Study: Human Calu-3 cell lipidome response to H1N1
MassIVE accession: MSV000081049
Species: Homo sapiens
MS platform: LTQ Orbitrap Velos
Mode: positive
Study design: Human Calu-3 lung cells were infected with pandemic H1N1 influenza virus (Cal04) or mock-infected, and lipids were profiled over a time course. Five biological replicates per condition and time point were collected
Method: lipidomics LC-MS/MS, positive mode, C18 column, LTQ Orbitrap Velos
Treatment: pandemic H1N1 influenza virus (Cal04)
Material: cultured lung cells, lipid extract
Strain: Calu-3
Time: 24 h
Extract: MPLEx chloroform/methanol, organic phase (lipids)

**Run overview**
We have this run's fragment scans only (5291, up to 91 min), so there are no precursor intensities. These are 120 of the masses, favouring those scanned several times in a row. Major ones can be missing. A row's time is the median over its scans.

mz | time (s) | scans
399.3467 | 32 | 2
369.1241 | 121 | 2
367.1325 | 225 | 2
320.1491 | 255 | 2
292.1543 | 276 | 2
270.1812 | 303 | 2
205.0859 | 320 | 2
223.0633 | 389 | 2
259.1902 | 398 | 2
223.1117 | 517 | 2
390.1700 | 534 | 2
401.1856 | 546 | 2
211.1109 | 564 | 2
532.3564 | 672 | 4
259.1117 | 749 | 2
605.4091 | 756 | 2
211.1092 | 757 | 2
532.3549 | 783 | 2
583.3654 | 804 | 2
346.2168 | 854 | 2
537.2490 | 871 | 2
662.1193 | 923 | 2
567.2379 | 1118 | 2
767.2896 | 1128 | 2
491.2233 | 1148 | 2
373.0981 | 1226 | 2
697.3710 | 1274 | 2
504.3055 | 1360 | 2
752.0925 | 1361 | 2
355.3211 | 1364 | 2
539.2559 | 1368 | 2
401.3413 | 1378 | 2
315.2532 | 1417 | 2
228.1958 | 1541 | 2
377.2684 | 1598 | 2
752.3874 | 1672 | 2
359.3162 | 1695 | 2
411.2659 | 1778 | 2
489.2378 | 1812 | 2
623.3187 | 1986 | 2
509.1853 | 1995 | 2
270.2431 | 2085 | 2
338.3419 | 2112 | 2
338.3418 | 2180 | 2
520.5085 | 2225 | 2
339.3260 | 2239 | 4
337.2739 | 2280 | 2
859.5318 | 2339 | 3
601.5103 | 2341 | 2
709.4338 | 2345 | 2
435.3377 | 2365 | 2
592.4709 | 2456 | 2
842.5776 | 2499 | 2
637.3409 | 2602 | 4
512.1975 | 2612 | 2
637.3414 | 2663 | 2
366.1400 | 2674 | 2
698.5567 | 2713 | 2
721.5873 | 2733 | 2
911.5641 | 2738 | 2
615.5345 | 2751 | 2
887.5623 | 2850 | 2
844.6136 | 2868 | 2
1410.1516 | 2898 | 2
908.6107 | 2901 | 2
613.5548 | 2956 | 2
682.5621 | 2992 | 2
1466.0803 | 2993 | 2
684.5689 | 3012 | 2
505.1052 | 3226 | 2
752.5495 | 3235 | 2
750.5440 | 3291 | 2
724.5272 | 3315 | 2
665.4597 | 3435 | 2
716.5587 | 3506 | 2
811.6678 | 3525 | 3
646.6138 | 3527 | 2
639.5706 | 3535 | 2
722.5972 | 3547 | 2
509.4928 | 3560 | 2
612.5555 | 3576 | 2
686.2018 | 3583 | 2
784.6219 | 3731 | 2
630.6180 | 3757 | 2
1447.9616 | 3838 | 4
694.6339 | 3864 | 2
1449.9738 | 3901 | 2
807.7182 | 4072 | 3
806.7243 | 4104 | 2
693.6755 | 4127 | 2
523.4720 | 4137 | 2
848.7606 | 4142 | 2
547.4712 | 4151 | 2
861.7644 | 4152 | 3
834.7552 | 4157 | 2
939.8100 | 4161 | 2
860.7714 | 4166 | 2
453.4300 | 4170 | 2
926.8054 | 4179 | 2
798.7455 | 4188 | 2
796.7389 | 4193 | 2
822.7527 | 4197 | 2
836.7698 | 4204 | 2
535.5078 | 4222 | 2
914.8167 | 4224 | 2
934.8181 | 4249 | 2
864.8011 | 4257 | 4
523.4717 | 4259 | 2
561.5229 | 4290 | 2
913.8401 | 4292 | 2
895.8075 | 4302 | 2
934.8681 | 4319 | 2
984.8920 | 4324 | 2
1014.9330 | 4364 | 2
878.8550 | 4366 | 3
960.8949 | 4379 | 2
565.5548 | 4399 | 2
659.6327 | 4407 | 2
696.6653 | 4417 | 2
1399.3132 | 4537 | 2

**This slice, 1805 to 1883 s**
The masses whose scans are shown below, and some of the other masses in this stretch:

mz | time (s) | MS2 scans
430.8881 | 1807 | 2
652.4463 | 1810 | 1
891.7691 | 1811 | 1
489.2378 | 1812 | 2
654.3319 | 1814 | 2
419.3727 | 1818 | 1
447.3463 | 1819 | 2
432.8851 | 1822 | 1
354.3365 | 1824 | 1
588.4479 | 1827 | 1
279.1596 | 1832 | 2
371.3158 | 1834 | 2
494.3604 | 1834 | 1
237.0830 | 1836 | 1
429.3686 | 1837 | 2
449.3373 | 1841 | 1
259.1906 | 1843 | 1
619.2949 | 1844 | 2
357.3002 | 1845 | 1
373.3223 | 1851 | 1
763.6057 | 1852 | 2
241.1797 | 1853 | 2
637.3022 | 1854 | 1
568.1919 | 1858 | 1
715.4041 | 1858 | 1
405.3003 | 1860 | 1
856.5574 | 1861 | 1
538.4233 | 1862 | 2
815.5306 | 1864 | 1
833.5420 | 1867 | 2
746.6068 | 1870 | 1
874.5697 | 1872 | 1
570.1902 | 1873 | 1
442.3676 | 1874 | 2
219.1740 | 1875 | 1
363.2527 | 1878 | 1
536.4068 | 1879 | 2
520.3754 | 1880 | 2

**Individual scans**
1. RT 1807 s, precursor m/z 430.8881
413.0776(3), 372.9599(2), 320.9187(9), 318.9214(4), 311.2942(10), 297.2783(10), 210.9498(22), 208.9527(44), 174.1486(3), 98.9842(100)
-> Reads as inorganic or metal-containing ion. Estimated probability 0.80.

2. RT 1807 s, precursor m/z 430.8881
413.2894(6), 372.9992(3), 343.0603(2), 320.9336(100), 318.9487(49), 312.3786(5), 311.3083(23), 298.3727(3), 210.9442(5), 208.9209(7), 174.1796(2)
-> Reads as inorganic or metal-containing ion. Estimated probability 0.80.

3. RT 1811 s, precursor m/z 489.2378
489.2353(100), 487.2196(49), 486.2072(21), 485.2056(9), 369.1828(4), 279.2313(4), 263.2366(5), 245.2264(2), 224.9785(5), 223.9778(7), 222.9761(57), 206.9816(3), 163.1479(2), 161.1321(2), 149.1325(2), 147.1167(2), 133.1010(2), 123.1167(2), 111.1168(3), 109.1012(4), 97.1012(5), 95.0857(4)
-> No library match. No confident formula. Small ions: 109.1012 C8H13+, 97.1012 C7H13+, 95.0857 C7H11+.

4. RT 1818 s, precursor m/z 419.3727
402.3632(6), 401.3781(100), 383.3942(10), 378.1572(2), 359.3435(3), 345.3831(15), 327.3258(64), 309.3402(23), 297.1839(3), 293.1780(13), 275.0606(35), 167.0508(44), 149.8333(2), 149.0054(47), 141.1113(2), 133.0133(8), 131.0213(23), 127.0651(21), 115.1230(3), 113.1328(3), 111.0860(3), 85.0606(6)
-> The ion is C24H51O5+. This scan alone may not settle the call. Much of the strong signal is not assigned to this ion.

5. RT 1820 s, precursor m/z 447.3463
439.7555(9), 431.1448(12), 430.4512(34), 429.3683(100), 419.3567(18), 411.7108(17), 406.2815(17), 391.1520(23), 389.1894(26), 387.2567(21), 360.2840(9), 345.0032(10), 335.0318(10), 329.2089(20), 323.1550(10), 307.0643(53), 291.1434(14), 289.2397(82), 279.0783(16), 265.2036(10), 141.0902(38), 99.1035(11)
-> Best ion formula, uncertain: C28H47O4+.

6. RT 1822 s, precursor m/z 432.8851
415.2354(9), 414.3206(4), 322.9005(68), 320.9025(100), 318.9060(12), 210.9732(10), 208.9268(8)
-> Reads as inorganic or metal-containing ion. Estimated probability 0.80.

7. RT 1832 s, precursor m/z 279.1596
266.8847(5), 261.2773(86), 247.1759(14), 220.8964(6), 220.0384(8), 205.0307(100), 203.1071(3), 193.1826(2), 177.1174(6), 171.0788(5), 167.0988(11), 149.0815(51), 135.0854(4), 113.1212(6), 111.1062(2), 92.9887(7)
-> The ion is C16H23O4+. This scan alone may not settle the call. Much of the strong signal is not assigned to this ion.

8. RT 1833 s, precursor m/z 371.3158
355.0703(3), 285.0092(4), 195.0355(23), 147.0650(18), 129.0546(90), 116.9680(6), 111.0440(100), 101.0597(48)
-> Tentatively Di(2-ethylhexyl) adipate, CCCCC(CC)COC(=O)CCCCC(=O)OCC(CC)CCCC or a related isomer (C22H42O4, [M+H]+). Estimated probability 0.70. Likely class: Fatty Acyls.
Possible structures for C22H42O4 [M+H]+ (probability): 0.39 Di(2-ethylhexyl) adipate, CCCCC(CC)COC(=O)CCCCC(=O)OCC(CC)CCCC | 0.05 Dioctyl adipate, CCCCCCCCOC(=O)CCCCC(=O)OCCCCCCCC | 0.56 something else

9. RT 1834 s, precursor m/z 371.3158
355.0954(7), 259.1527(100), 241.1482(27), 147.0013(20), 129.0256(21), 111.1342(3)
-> The ion is C22H43O4+. This scan alone may not settle the call. Much of the strong signal is not assigned to this ion.

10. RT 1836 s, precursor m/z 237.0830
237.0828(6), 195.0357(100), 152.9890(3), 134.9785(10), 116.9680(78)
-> Reads as inorganic or metal-containing ion. Estimated probability 0.93.

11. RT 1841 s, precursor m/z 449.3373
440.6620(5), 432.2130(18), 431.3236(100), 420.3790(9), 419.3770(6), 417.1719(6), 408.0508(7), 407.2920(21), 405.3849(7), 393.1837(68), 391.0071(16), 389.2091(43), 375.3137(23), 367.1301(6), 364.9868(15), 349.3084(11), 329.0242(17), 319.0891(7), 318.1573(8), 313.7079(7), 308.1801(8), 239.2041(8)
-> Best ion formula, uncertain: C26H45N2O4+.

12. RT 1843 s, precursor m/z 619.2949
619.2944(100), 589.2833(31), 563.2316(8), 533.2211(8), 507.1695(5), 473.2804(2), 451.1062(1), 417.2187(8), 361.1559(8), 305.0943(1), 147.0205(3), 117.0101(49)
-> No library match. Candidate ion formulas, none certain: C33H49O7P2+, score 0.18. Precursor loses CH2O to 589.2833, C4H8 to 563.2316.

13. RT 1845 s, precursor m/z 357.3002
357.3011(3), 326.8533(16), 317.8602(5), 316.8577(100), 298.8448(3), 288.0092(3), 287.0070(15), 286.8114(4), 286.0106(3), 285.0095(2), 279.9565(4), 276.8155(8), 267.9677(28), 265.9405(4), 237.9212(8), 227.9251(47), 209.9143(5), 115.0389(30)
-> Best ion formula, uncertain: C21H41O4+. Much of the strong signal is not assigned to this ion.

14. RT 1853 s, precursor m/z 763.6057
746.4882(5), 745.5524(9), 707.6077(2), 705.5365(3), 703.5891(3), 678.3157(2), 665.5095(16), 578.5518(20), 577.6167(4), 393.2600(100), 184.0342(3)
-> Best ion formula, uncertain: C44H84NaO8+. This ion alone may not settle the call. Estimated probability 0.60.

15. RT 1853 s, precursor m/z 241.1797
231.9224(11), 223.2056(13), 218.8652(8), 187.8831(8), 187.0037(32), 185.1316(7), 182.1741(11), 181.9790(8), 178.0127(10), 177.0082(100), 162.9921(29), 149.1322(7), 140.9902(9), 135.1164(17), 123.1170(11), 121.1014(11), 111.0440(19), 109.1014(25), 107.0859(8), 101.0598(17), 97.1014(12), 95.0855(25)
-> Best ion formula, uncertain: C14H25O3+. This scan alone may not settle the call.

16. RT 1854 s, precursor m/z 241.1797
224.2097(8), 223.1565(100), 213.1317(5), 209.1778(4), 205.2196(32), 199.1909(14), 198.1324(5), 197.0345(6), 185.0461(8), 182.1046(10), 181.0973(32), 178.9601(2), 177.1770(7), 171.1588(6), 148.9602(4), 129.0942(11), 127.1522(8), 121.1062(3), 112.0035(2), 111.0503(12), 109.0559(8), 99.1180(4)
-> Best ion formula, uncertain: C14H25O3+. This scan alone may not settle the call. Much of the strong signal is not assigned to this ion.

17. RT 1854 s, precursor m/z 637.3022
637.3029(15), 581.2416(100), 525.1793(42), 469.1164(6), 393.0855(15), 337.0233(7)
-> Best ion formula, uncertain: C33H51O8P2+. This scan alone may not settle the call. Estimated probability 0.61.
Possible structures for C33H50O8P2 [M+H]+ (probability): 0.34 CC(C)(C)c1ccc(OP2(=O)OCC3(CO2)COP(=O)(Oc2ccc(C(C)(C)C)cc2C(C)(C)C)OC3)c(C(C)(C)C)c1 | 0.66 something else

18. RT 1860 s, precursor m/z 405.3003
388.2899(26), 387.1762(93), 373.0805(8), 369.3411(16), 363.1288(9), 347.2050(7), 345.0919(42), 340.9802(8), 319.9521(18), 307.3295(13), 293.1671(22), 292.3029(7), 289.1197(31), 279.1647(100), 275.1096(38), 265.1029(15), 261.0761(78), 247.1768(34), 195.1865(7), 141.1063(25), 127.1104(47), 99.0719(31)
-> Best ion formula, uncertain: C25H41O4+. This scan alone may not settle the call. Much of the strong signal is not assigned to this ion.

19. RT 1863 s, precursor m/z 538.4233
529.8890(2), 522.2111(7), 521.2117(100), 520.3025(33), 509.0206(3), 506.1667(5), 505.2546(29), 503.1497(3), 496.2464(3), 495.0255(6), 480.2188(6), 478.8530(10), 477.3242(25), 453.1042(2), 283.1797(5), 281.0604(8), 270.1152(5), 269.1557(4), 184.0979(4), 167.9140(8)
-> The ion is C28H61NO6P+. This scan alone may not settle the call. Much of the strong signal is not assigned to this ion.

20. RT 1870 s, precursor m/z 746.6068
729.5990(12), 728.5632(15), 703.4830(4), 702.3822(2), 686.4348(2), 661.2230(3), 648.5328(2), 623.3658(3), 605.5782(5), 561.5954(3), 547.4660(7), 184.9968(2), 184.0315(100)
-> Best ion formula, uncertain: C42H85NO7P+. Estimated probability 0.58. Likely class: Glycerophospholipids.

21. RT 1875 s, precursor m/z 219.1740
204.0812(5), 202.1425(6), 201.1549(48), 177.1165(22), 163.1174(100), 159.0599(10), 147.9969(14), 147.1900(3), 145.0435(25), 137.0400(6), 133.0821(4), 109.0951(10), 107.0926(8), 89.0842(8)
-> Best ion formula, uncertain: C15H23O+. This scan alone may not settle the call. Much of the strong signal is not assigned to this ion.

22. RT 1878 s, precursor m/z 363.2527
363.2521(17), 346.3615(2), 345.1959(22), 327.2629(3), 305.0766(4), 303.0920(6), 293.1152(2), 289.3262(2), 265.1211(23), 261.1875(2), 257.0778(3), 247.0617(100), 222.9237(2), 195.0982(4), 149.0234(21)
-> The ion is C22H35O4+. This scan alone may not settle the call. Much of the strong signal is not assigned to this ion.

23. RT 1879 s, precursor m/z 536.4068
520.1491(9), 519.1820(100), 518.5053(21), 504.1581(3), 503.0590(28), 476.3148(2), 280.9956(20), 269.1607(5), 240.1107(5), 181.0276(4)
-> The ion is C28H59NO6P+. This scan alone may not settle the call. Much of the strong signal is not assigned to this ion.

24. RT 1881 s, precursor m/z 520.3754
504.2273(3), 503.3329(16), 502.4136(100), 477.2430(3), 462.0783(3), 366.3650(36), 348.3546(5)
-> The ion is C27H55NO6P+. This scan alone may not settle the call. Much of the strong signal is not assigned to this ion.

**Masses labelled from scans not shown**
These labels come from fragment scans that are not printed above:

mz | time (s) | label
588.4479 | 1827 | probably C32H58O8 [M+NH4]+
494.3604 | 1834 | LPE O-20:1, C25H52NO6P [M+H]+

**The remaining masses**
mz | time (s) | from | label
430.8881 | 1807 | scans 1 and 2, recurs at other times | probably an inorganic or metal-containing ion (perhaps background, or a peak's tail)
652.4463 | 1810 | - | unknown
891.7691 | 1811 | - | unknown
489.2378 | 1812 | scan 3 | unknown
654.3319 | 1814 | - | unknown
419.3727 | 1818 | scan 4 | probably C24H51O5+ (the spectrum may be mixed)
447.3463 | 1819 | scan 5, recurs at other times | tentatively C28H47O4+ (perhaps background, or a peak's tail)
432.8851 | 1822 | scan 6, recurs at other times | probably an inorganic or metal-containing ion (perhaps background, or a peak's tail)
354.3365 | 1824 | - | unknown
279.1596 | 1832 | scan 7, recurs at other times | probably C16H23O4+ (the spectrum may be mixed) (perhaps background, or a peak's tail)
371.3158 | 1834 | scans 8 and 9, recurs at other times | tentatively Di(2-ethylhexyl) adipate or an isomer, C22H42O4 [M+H]+, usually a lab contaminant (perhaps background, or a peak's tail)
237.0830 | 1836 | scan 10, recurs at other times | probably an inorganic or metal-containing ion (perhaps background, or a peak's tail)
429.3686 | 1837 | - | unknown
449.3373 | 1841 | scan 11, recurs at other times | tentatively C26H45N2O4+ (perhaps background, or a peak's tail)
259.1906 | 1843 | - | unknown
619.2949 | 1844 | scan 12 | unknown
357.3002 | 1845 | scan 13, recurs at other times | tentatively C21H41O4+ (the spectrum may be mixed) (perhaps background, or a peak's tail)
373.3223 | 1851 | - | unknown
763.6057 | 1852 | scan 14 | tentatively C44H84NaO8+
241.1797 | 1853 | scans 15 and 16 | tentatively C14H25O3+
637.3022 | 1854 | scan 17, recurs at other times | tentatively C33H51O8P2+ (perhaps background, or a peak's tail)
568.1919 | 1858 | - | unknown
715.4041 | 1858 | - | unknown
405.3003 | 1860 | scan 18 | tentatively C25H41O4+ (the spectrum may be mixed)
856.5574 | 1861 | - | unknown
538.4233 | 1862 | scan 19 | probably C28H61NO6P+ (the spectrum may be mixed)
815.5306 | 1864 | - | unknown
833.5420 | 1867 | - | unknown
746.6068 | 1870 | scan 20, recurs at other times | tentatively C42H85NO7P+ (perhaps background, or a peak's tail)
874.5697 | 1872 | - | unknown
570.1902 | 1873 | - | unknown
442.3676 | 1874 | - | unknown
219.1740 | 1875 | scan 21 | tentatively C15H23O+ (the spectrum may be mixed)
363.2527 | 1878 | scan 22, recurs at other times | probably C22H35O4+ (the spectrum may be mixed) (perhaps background, or a peak's tail)
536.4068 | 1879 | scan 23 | probably C28H59NO6P+ (the spectrum may be mixed)
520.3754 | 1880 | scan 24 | probably C27H55NO6P+ (the spectrum may be mixed)